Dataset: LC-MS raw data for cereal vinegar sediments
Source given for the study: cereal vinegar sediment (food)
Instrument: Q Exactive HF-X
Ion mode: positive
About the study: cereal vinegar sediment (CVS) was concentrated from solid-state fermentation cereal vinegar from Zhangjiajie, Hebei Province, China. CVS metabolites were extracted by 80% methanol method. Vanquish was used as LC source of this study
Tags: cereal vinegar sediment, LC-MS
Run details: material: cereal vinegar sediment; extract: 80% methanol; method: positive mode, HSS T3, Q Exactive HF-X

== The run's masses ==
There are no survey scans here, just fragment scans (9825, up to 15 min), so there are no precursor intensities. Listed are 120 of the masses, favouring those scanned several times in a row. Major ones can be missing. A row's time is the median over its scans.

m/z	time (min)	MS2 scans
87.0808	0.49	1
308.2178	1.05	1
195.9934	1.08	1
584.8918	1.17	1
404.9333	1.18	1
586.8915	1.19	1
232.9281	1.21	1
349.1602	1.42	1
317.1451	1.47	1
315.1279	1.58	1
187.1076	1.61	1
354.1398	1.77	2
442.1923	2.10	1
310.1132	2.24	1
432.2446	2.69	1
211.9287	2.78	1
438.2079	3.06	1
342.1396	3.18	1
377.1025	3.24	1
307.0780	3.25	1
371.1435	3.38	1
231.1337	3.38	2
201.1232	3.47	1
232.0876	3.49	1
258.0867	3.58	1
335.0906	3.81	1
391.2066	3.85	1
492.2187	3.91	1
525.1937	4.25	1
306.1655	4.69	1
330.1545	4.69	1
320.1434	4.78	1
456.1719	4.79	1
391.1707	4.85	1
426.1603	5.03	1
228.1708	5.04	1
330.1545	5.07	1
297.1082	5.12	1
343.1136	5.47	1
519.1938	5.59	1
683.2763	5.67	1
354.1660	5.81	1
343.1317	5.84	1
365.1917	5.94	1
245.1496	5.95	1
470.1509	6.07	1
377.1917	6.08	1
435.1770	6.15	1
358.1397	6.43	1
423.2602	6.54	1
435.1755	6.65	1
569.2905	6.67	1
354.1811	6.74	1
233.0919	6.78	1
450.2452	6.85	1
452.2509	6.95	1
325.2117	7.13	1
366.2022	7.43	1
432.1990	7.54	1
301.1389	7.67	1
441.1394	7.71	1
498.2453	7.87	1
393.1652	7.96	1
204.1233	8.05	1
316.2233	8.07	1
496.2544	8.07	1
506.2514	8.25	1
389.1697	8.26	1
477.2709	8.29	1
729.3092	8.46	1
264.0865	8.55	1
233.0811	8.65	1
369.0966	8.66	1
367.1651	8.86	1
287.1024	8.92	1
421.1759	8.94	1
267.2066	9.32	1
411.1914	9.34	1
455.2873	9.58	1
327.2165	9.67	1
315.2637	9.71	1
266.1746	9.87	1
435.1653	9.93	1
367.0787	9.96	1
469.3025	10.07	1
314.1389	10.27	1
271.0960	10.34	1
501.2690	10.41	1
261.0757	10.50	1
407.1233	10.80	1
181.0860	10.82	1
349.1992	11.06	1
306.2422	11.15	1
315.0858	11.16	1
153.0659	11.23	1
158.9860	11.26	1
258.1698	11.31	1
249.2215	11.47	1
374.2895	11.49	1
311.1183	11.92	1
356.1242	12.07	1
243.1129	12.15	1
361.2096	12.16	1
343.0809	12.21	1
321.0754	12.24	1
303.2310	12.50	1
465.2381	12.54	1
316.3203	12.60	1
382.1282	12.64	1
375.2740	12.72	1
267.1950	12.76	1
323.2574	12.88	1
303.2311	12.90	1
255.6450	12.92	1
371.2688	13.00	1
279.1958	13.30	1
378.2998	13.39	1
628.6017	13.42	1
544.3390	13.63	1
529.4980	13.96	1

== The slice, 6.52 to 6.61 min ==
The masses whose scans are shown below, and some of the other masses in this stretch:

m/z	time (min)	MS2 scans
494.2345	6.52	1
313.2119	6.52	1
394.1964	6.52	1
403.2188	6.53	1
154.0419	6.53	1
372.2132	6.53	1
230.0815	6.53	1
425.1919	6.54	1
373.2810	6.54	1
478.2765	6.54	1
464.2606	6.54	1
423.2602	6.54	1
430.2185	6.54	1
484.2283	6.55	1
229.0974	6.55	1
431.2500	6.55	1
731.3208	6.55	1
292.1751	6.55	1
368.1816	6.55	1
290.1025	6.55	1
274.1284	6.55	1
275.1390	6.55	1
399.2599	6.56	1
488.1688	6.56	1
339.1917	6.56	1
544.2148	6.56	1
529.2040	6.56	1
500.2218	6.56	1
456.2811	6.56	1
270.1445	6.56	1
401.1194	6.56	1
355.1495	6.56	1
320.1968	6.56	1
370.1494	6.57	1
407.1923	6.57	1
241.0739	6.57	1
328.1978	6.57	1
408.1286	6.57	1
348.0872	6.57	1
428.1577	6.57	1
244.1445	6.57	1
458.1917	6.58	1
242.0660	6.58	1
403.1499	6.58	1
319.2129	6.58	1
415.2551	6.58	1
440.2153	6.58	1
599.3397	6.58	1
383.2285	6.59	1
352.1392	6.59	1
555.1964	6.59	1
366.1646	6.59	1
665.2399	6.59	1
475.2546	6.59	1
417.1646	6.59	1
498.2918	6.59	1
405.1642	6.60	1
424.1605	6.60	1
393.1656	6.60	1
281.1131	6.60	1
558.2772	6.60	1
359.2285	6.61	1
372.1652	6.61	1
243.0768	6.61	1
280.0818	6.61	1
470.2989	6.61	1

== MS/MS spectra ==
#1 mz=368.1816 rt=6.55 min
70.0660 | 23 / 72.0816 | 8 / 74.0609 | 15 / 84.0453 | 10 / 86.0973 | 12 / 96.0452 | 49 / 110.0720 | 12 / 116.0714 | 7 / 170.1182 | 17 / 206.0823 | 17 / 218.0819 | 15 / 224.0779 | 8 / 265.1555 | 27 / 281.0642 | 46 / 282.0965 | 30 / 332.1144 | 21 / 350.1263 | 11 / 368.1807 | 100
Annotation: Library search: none. No confident formula. Low-mass fragments fit 170.1182 C9H16NO2+, 116.0714 C5H10NO2+, 110.0720 C5H8N3+, 96.0452 C5H6NO+, 86.0973 C5H12N+, 84.0453 C4H6NO+, 74.0609 C3H8NO+, 72.0816 C4H10N+, 70.0660 C4H8N+. Commonly read as 110.0720 (histidine immonium), 86.0973 (leucine or isoleucine immonium), 84.0453 (glutamate or glutamine fragment), though other structures fit.

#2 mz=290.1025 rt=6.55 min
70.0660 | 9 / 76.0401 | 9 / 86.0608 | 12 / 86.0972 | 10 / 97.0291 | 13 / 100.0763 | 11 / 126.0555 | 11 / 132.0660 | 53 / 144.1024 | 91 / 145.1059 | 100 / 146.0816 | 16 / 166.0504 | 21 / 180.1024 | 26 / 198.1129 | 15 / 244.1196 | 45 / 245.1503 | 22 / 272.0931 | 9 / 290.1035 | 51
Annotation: Best ion formula, uncertain: C15H16NO5+.

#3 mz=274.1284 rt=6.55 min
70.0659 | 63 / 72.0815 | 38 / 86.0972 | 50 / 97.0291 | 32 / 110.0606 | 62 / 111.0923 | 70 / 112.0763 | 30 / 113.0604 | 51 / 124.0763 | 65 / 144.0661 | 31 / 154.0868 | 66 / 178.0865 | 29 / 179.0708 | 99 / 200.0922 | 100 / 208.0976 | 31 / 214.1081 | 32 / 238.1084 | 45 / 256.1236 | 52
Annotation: Composition C12H20NO6+; not identified further.
Assigned peaks:
70.0659: C4H8N+
72.0815: C4H10N+
86.0972: C5H12N+
97.0291: C5H5O2+
110.0606: C6H8NO+
112.0763: C6H10NO+
113.0604: C6H9O2+
124.0763: C7H10NO+
144.0661: C6H10NO3+
154.0868: C8H12NO2+
178.0865: C10H12NO2+
179.0708: C10H11O3+
200.0922: C9H14NO4+ (C3H6O2 lost)
208.0976: C11H14NO3+
214.1081: C10H16NO4+ (C2H4O2 lost)
238.1084: C12H16NO4+ (2 H2O lost)

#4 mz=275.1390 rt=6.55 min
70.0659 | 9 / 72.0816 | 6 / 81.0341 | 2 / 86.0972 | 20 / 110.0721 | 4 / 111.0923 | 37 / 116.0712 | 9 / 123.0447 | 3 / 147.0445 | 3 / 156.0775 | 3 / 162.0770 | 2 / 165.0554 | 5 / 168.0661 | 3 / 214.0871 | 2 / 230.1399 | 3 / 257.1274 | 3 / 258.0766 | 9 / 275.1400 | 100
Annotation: C15H19N2O3+; most likely C15H18N2O3 as [M+H]+. No structure assigned.
Assigned peaks:
70.0659: C4H8N+
72.0816: C4H10N+
81.0341: C5H5O+
86.0972: C5H12N+
111.0923: C6H11N2+
116.0712: C5H10NO2+
123.0447: C7H7O2+
147.0445: C9H7O2+
165.0554: C9H9O3+
168.0661: C8H10NO3+
214.0871: C13H12NO2+ (C2H7NO lost)
275.1400: C15H19N2O3+ (precursor)

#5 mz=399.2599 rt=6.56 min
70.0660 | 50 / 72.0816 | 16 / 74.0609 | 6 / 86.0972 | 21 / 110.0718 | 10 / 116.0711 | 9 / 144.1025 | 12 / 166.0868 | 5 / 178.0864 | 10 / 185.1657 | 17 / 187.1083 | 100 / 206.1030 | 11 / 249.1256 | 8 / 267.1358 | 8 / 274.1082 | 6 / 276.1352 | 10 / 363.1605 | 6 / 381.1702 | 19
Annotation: C19H35N4O5+; most likely C19H34N4O5 as [M+H]+. No structure assigned. Class: Polypeptides.
Assigned peaks:
70.0660: C4H8N+
72.0816: C4H10N+
74.0609: C3H8NO+
86.0972: C5H12N+
110.0718: C5H8N3+
116.0711: C5H10NO2+
144.1025: C7H14NO2+
166.0868: C9H12NO2+
178.0864: C10H12NO2+
185.1657: C10H21N2O+
187.1083: C8H15N2O3+
206.1030: C8H16NO5+
267.1358: C13H19N2O4+

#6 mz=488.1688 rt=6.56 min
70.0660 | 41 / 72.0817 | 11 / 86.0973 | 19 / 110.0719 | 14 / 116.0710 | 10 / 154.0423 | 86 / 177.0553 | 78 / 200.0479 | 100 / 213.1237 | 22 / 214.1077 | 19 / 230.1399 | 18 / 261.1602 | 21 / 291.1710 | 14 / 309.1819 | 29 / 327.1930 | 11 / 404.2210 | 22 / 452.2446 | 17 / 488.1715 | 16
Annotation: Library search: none. Formula candidates: C20H30N3O9S+ 0.09. Low-mass fragments fit 116.0710 C5H10NO2+, 110.0719 C5H8N3+, 86.0973 C5H12N+, 72.0817 C4H10N+, 70.0660 C4H8N+. Commonly read as 86.0973 (leucine or isoleucine immonium), 70.0660 (proline immonium), though other structures fit.

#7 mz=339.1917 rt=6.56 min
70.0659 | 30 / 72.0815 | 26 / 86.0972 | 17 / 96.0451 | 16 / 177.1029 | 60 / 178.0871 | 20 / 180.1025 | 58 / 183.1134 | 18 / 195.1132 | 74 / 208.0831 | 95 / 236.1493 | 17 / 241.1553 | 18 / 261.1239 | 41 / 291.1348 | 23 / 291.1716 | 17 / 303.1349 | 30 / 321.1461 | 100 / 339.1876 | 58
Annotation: Best ion formula, uncertain: C17H27N2O5+. This spectrum alone may not be enough to confirm it.
Assigned peaks:
70.0659: C4H8N+
72.0815: C4H10N+
86.0972: C5H12N+
96.0451: C5H6NO+
177.1029: C10H13N2O+
178.0871: C10H12NO2+
180.1025: C10H14NO2+
183.1134: C9H15N2O2+
195.1132: C10H15N2O2+
241.1553: C12H21N2O3+ (C5H6O2 lost)
261.1239: C14H17N2O3+
291.1348: C15H19N2O4+
291.1716: C16H23N2O3+ (CH4O2 lost)

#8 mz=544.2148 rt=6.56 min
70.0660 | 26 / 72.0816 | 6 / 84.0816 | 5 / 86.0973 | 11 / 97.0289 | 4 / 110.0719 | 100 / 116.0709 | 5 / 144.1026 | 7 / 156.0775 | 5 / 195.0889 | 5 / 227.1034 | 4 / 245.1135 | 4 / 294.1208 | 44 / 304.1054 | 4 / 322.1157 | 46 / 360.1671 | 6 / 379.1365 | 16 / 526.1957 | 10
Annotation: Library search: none. No confident formula. Low-mass fragments fit 156.0775 C6H10N3O2+, 144.1026 C7H14NO2+, 116.0709 C5H10NO2+, 110.0719 C5H8N3+, 86.0973 C5H12N+, 72.0816 C4H10N+, 70.0660 C4H8N+. Commonly read as 110.0719 (histidine immonium), 70.0660 (proline immonium), though other structures fit.

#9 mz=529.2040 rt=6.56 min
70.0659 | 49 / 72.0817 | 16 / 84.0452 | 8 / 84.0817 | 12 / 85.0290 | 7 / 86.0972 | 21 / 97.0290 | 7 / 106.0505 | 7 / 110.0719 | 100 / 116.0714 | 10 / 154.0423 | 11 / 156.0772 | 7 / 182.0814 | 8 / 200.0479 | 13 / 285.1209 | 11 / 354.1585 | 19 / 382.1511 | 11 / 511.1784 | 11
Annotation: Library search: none. No confident formula. Low-mass fragments fit 156.0772 C6H10N3O2+, 116.0714 C5H10NO2+, 110.0719 C5H8N3+, 106.0505 C3H8NO3+, 97.0290 C5H5O2+, 86.0972 C5H12N+, 85.0290 C4H5O2+, 84.0817 C5H10N+, 84.0452 C4H6NO+, 72.0817 C4H10N+, 70.0659 C4H8N+. Commonly read as 110.0719 (histidine immonium), 86.0972 (leucine or isoleucine immonium), 70.0659 (proline immonium), though other structures fit.

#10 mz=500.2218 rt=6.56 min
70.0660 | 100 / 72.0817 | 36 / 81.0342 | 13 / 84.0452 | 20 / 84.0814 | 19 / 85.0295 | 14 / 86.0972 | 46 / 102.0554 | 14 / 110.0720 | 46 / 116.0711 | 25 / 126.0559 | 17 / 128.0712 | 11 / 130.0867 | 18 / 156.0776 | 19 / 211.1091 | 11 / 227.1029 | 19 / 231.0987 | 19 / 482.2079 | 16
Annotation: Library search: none. Formula candidates: C22H34N3O10+ 0.15. Low-mass fragments fit 156.0776 C6H10N3O2+, 130.0867 C6H12NO2+, 128.0712 C6H10NO2+, 126.0559 C6H8NO2+, 116.0711 C5H10NO2+, 110.0720 C5H8N3+, 102.0554 C4H8NO2+, 86.0972 C5H12N+, 84.0814 C5H10N+, 84.0452 C4H6NO+, 81.0342 C5H5O+, 72.0817 C4H10N+, 70.0660 C4H8N+. Commonly read as 110.0720 (histidine immonium), 86.0972 (leucine or isoleucine immonium), 84.0814 (lysine or pipecolate immonium), though other structures fit.

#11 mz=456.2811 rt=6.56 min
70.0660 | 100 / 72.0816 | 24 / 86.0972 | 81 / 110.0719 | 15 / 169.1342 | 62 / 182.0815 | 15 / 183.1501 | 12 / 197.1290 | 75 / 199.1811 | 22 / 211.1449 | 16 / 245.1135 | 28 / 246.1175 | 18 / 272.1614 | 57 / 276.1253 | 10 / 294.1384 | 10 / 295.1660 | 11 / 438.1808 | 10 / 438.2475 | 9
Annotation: Best ion formula, uncertain: C21H38N5O6+.
Assigned peaks:
70.0660: C4H8N+
72.0816: C4H10N+
86.0972: C5H12N+
110.0719: C5H8N3+
169.1342: C9H17N2O+
182.0815: C9H12NO3+
183.1501: C10H19N2O+
197.1290: C10H17N2O2+
199.1811: C11H23N2O+
211.1449: C11H19N2O2+
245.1135: C10H17N2O5+
272.1614: C12H22N3O4+
294.1384: C18H18N2O2+•
295.1660: C15H23N2O4+

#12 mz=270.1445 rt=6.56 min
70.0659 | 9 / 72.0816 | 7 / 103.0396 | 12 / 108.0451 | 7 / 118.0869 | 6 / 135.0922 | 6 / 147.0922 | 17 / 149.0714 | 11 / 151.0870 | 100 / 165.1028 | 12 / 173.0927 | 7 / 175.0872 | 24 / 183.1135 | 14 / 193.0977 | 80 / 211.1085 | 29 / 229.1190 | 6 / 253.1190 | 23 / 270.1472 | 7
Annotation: Composition C12H20N3O4+; not identified further.
Assigned peaks:
70.0659: C4H8N+
72.0816: C4H10N+
103.0396: C4H7O3+
108.0451: C6H6NO+
118.0869: C5H12NO2+
135.0922: C8H11N2+
147.0922: C9H11N2+
149.0714: C8H9N2O+
151.0870: C8H11N2O+
165.1028: C9H13N2O+
173.0927: C7H13N2O3+ (C5H7NO lost)
175.0872: C10H11N2O+
183.1135: C9H15N2O2+ (C3H5NO2 lost)
193.0977: C10H13N2O2+ (C2H7NO2 lost)
211.1085: C10H15N2O3+ (C2H5NO lost)
229.1190: C10H17N2O4+ (C2H3N lost)
253.1190: C12H17N2O4+ (NH3 lost)
270.1472: C12H20N3O4+ (precursor)

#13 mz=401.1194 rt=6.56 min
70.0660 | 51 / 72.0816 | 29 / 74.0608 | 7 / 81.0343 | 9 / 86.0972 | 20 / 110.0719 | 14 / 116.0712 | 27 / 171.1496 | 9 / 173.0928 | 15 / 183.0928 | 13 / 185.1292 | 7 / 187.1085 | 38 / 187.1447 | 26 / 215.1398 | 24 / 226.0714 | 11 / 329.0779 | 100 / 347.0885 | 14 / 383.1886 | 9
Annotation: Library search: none. Formula candidates: C16H21N2O10+ 0.70. If right, neutral C16H20N2O10, [M+H]+. If C16H21N2O10+: peaks explained: 347.0885 C16H15N2O7+, 329.0779 C16H13N2O6+, 226.0714 C10H12NO5+, 187.1085 C8H15N2O3+, 185.1292 C9H17N2O2+, 183.0928 C12H11N2+, 173.0928 C7H13N2O3+, 116.0712 C5H10NO2+, 86.0972 C5H12N+, 81.0343 C5H5O+, 74.0608 C3H8NO+, 72.0816 C4H10N+, 70.0660 C4H8N+. Neutral losses: 3 H2O to 347.0885.

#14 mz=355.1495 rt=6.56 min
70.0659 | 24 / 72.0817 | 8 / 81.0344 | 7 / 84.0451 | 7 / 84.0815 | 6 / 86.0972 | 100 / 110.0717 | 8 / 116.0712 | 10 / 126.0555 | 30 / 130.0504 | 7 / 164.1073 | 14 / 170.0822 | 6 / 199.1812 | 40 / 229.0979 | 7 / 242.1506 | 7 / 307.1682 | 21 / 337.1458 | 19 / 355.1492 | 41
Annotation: C16H23N2O7+; most likely C16H22N2O7 as [M+H]+. No structure assigned. This scan alone may not settle the call.
Assigned peaks:
70.0659: C4H8N+
72.0817: C4H10N+
81.0344: C5H5O+
84.0451: C4H6NO+
84.0815: C5H10N+
86.0972: C5H12N+
116.0712: C5H10NO2+
126.0555: C6H8NO2+
130.0504: C5H8NO3+
164.1073: C10H14NO+
170.0822: C8H12NO3+
229.0979: C13H13N2O2+
355.1492: C16H23N2O7+ (precursor)

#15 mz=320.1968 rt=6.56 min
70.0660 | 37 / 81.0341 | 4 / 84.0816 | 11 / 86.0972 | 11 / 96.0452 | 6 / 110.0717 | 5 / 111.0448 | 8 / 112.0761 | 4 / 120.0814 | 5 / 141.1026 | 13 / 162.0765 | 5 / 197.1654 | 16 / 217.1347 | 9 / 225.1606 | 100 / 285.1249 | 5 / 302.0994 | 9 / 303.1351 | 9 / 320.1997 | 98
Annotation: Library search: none. Formula candidates: C17H26N3O3+ 0.58. If right, neutral C17H25N3O3, [M+H]+. If C17H26N3O3+: fragment formulas: 225.1606 C12H21N2O2+, 217.1347 C13H17N2O+, 197.1654 C11H21N2O+, 141.1026 C7H13N2O+, 120.0814 C8H10N+, 112.0761 C6H10NO+, 111.0448 C6H7O2+, 110.0717 C5H8N3+, 96.0452 C5H6NO+, 86.0972 C5H12N+, 84.0816 C5H10N+, 81.0341 C5H5O+, 70.0660 C4H8N+.

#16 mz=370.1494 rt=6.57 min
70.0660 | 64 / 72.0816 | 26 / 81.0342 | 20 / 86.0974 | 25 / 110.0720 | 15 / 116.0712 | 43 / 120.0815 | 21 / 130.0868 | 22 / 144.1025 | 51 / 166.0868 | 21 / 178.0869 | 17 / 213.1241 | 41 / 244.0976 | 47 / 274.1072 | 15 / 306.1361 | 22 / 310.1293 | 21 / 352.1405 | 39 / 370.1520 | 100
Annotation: C17H24NO8+; most likely C17H23NO8 as [M+H]+. No structure assigned.
Assigned peaks:
70.0660: C4H8N+
72.0816: C4H10N+
81.0342: C5H5O+
86.0974: C5H12N+
116.0712: C5H10NO2+
120.0815: C8H10N+
130.0868: C6H12NO2+
144.1025: C7H14NO2+
166.0868: C9H12NO2+
178.0869: C10H12NO2+
244.0976: C14H14NO3+
306.1361: C16H20NO5+ (CH2O2 + H2O lost)
310.1293: C15H20NO6+ (C2H4O2 lost)
352.1405: C17H22NO7+ (H2O lost)
370.1520: C17H24NO8+ (precursor)

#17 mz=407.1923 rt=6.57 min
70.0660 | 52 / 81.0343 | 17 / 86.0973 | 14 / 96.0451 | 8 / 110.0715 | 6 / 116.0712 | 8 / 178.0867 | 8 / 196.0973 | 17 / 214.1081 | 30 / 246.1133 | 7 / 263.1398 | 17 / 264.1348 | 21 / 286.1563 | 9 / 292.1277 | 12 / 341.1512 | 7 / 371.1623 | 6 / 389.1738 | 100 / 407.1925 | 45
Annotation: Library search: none. No confident formula. Low-mass fragments fit 116.0712 C5H10NO2+, 110.0715 C5H8N3+, 96.0451 C5H6NO+, 86.0973 C5H12N+, 81.0343 C5H5O+, 70.0660 C4H8N+. Commonly read as 70.0660 (proline immonium), though other structures fit.

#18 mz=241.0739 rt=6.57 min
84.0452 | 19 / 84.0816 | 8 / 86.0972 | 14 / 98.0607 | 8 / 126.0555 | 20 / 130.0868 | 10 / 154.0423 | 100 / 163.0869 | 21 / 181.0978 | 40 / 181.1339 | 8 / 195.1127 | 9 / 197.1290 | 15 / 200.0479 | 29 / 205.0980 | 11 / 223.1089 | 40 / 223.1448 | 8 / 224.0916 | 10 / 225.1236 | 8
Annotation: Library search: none. No confident formula. Neutral losses: HCl to 205.0980. Low-mass fragments fit 126.0555 C6H8NO2+, 98.0607 C5H8NO+, 86.0972 C5H12N+, 84.0816 C5H10N+, 84.0452 C4H6NO+. Commonly read as 84.0452 (glutamate or glutamine fragment), though other structures fit.

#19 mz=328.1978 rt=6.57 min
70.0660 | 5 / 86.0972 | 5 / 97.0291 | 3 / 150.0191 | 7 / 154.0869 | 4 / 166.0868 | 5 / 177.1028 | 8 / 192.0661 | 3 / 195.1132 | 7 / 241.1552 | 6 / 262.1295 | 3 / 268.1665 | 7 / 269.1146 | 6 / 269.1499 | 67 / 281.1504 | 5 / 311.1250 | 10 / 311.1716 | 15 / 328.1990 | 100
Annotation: Best ion formula, uncertain: C14H26N5O4+. This spectrum alone may not be enough to confirm it.
Assigned peaks:
70.0660: C4H8N+
86.0972: C5H12N+
97.0291: C5H5O2+
150.0191: C7H4NO3+
154.0869: C8H12NO2+
166.0868: C9H12NO2+
177.1028: C10H13N2O+
195.1132: C10H15N2O2+
241.1552: C12H21N2O3+ (C2H5N3O lost)
268.1665: C13H22N3O3+ (CH4N2O lost)
269.1499: C13H21N2O4+ (CH5N3 lost)
311.1716: C14H23N4O4+ (NH3 lost)
328.1990: C14H26N5O4+ (precursor)
Structure candidates for C14H25N5O4 [M+H]+, most likely first:
NCCCCC(NC(=O)C1CCCN1C=O)C(=O)NCC(N)=O (in silico) 0.14
something else 0.86

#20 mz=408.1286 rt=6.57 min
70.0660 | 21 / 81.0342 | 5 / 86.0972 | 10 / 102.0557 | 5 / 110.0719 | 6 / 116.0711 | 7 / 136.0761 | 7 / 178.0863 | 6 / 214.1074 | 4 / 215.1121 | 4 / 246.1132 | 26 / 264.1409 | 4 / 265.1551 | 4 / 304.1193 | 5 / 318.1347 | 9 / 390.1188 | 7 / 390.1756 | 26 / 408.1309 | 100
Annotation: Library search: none. No confident formula. Neutral losses: H2O to 390.1188. Low-mass fragments fit 136.0761 C8H10NO+, 116.0711 C5H10NO2+, 110.0719 C5H8N3+, 102.0557 C4H8NO2+, 86.0972 C5H12N+, 81.0342 C5H5O+, 70.0660 C4H8N+. Commonly read as 136.0761 (tyrosine immonium), 110.0719 (histidine immonium), 86.0972 (leucine or isoleucine immonium), though other structures fit.

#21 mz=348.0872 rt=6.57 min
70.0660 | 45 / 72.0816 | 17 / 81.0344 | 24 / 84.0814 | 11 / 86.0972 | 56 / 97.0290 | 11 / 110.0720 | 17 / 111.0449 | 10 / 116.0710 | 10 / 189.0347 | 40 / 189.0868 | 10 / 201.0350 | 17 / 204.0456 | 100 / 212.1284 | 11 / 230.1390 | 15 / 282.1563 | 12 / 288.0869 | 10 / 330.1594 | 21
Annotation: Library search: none. Formula candidates: C20H14NO5+ 0.53. If C20H14NO5+: assigned ions: 111.0449 C6H7O2+, 97.0290 C5H5O2+, 81.0344 C5H5O+.

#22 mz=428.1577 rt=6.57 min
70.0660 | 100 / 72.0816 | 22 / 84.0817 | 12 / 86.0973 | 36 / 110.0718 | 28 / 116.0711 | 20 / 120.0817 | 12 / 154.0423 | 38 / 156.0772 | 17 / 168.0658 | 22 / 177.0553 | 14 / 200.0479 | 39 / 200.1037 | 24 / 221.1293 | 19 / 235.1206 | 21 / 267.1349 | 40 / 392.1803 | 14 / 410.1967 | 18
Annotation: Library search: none. Formula candidates: C23H23N3NaO4+ 0.08. Low-mass fragments fit 156.0772 C6H10N3O2+, 120.0817 C8H10N+, 116.0711 C5H10NO2+, 110.0718 C5H8N3+, 86.0973 C5H12N+, 84.0817 C5H10N+, 72.0816 C4H10N+, 70.0660 C4H8N+. Commonly read as 110.0718 (histidine immonium), 86.0973 (leucine or isoleucine immonium), 70.0660 (proline immonium), though other structures fit.

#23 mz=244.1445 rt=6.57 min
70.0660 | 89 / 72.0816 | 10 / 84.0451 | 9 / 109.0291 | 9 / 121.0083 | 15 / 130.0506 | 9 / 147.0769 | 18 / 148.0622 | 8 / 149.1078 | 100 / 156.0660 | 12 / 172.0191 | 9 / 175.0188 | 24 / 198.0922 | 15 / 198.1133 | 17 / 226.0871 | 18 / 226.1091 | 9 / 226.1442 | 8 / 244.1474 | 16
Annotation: C14H18N3O+; most likely C14H17N3O as [M+H]+. No structure assigned.
Assigned peaks:
70.0660: C4H8N+
72.0816: C4H10N+
84.0451: C4H6NO+
149.1078: C9H13N2+ (C5H5NO lost)
198.0922: C13H12NO+ (CH6N2 lost)
244.1474: C14H18N3O+ (precursor)

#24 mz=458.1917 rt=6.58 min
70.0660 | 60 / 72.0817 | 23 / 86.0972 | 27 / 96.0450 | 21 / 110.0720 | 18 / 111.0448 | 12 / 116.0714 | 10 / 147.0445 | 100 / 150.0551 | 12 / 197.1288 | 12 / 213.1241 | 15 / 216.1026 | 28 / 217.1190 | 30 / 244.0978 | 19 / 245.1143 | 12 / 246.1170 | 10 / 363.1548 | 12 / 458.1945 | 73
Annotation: Best ion formula, uncertain: C23H28N3O7+.
Assigned peaks:
70.0660: C4H8N+
72.0817: C4H10N+
86.0972: C5H12N+
96.0450: C5H6NO+
110.0720: C5H8N3+
111.0448: C6H7O2+
116.0714: C5H10NO2+
147.0445: C9H7O2+
150.0551: C8H8NO2+
197.1288: C10H17N2O2+
213.1241: C10H17N2O3+
216.1026: C13H14NO2+
217.1190: C9H17N2O4+
244.0978: C14H14NO3+
245.1143: C10H17N2O5+
458.1945: C23H28N3O7+ (precursor)

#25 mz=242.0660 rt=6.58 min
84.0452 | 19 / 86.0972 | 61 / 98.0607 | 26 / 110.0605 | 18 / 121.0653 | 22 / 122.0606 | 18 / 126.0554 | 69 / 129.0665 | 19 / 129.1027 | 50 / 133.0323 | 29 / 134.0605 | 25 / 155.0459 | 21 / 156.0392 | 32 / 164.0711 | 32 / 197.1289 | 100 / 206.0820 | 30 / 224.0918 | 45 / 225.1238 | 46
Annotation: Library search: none. No confident formula. Low-mass fragments fit 126.0554 C6H8NO2+, 122.0606 C7H8NO+, 110.0605 C6H8NO+, 98.0607 C5H8NO+, 86.0972 C5H12N+, 84.0452 C4H6NO+. Commonly read as 86.0972 (leucine or isoleucine immonium), 84.0452 (glutamate or glutamine fragment), though other structures fit.

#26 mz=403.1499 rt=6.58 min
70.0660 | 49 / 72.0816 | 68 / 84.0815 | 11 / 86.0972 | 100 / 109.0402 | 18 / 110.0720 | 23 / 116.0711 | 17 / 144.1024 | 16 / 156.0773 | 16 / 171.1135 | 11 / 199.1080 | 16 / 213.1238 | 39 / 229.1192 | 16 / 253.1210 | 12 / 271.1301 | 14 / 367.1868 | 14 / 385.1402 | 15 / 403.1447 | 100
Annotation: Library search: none. No confident formula. Neutral losses: H2O to 385.1402. Low-mass fragments fit 171.1135 C8H15N2O2+, 156.0773 C6H10N3O2+, 144.1024 C7H14NO2+, 116.0711 C5H10NO2+, 110.0720 C5H8N3+, 109.0402 C5H5N2O+, 86.0972 C5H12N+, 84.0815 C5H10N+, 72.0816 C4H10N+, 70.0660 C4H8N+. Commonly read as 110.0720 (histidine immonium), 86.0972 (leucine or isoleucine immonium), 70.0660 (proline immonium), though other structures fit.

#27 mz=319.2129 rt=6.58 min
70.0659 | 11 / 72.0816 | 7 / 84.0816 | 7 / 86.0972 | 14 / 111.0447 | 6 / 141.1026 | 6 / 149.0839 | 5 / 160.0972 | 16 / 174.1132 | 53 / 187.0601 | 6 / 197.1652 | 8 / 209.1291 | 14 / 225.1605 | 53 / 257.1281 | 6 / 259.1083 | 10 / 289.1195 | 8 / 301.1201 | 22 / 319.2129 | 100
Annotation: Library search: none. No confident formula. Low-mass fragments fit 141.1026 C7H13N2O+, 111.0447 C6H7O2+, 86.0972 C5H12N+, 84.0816 C5H10N+, 72.0816 C4H10N+, 70.0659 C4H8N+. Commonly read as 86.0972 (leucine or isoleucine immonium), 70.0659 (proline immonium), though other structures fit.

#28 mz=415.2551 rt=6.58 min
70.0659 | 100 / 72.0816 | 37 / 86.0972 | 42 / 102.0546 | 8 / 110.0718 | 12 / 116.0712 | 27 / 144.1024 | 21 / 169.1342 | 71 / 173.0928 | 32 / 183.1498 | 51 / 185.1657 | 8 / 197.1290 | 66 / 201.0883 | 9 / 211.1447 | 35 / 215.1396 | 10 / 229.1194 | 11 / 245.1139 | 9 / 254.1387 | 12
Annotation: C19H35N4O6+; most likely C19H34N4O6 as [M+H]+. No structure assigned. Class: Polypeptides.
Assigned peaks:
70.0659: C4H8N+
72.0816: C4H10N+
86.0972: C5H12N+
102.0546: C4H8NO2+
110.0718: C5H8N3+
116.0712: C5H10NO2+
144.1024: C7H14NO2+
169.1342: C9H17N2O+
173.0928: C7H13N2O3+
183.1498: C10H19N2O+
185.1657: C10H21N2O+
197.1290: C10H17N2O2+
201.0883: C8H13N2O4+
211.1447: C11H19N2O2+
215.1396: C10H19N2O3+
229.1194: C10H17N2O4+
245.1139: C10H17N2O5+
254.1387: C11H18N4O3+•
Structure candidates for C19H34N4O6 [M+H]+, most likely first:
CC(C)CC(NC(=O)C1CCCN1C(=O)C(N)C(C)C)C(=O)NC(CO)C(=O)O (in silico) 0.08
CCC(C)C(NC(=O)C1CCCN1C(=O)C(N)C(C)C)C(=O)NC(CO)C(=O)O (in silico) 0.06
something else 0.86

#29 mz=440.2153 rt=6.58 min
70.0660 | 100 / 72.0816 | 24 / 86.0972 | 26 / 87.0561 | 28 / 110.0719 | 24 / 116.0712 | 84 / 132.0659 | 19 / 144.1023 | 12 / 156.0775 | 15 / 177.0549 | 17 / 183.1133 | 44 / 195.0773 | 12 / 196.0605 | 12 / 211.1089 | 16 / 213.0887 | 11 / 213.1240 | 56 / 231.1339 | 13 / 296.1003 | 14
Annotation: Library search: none. No confident formula. Low-mass fragments fit 156.0775 C6H10N3O2+, 144.1023 C7H14NO2+, 132.0659 C5H10NO3+, 116.0712 C5H10NO2+, 110.0719 C5H8N3+, 87.0561 C3H7N2O+, 86.0972 C5H12N+, 72.0816 C4H10N+, 70.0660 C4H8N+. Commonly read as 110.0719 (histidine immonium), 86.0972 (leucine or isoleucine immonium), 70.0660 (proline immonium), though other structures fit.

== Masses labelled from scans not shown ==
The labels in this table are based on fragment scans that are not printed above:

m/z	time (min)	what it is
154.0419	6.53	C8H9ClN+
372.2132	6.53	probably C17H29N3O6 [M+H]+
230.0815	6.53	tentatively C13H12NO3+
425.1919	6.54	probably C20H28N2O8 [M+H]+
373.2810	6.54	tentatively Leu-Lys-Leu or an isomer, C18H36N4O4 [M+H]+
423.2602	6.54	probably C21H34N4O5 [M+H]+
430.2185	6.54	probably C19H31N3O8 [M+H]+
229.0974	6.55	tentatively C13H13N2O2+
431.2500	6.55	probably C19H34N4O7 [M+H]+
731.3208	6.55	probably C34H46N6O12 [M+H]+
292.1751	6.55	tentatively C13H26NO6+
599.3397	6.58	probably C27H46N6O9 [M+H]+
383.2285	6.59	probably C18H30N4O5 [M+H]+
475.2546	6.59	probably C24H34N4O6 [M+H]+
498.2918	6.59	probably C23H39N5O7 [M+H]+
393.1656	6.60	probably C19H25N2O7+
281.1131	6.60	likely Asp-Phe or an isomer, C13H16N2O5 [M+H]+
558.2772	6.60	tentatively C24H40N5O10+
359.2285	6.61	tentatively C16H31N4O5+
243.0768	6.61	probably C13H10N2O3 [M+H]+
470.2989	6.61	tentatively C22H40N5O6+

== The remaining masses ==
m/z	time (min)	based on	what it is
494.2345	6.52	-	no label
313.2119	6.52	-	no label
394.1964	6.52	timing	probably [M+Na]+ of the molecule that gives 372.2132 (C17H29N3O6)
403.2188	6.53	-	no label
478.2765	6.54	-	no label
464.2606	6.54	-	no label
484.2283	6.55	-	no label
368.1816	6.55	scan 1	no label
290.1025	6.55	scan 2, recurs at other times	tentatively C15H16NO5+ (perhaps background, or a peak's tail)
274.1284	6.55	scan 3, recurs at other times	C12H20NO6+ (perhaps background, or a peak's tail)
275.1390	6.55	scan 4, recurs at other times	probably C15H18N2O3 [M+H]+ (perhaps background, or a peak's tail)
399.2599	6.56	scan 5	probably C19H34N4O5 [M+H]+
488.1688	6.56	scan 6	no label
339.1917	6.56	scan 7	tentatively C17H27N2O5+
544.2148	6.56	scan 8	no label
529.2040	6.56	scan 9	no label
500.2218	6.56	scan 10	no label
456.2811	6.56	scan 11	tentatively C21H38N5O6+
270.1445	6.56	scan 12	C12H20N3O4+
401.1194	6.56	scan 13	no label
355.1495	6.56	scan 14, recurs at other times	probably C16H22N2O7 [M+H]+ (perhaps background, or a peak's tail)
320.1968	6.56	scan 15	no label
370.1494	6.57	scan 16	probably C17H23NO8 [M+H]+
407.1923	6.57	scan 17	no label
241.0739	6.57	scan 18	no label
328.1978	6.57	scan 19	tentatively C14H26N5O4+
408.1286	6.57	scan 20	no label
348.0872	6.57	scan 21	no label
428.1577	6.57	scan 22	no label
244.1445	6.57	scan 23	probably C14H17N3O [M+H]+
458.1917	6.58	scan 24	tentatively C23H28N3O7+
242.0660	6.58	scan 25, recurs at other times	no label (perhaps background, or a peak's tail)
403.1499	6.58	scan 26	no label
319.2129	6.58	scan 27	no label
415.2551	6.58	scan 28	probably C19H34N4O6 [M+H]+
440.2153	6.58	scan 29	no label
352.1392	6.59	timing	probably [M+H-H2O]+ of the molecule that gives 370.1494 (C17H23NO8)
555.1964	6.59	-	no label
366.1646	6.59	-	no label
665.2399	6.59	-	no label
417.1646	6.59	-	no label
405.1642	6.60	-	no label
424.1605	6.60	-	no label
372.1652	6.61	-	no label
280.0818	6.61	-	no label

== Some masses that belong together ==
- At 6.53 min, 2 masses probably come from one molecule, C17H29N3O6: 372.2132 [M+H]+ and 394.1964 [M+Na]+.
- At 6.57 min, 2 masses probably come from one molecule, C17H23NO8: 370.1494 [M+H]+ and 352.1392 [M+H-H2O]+.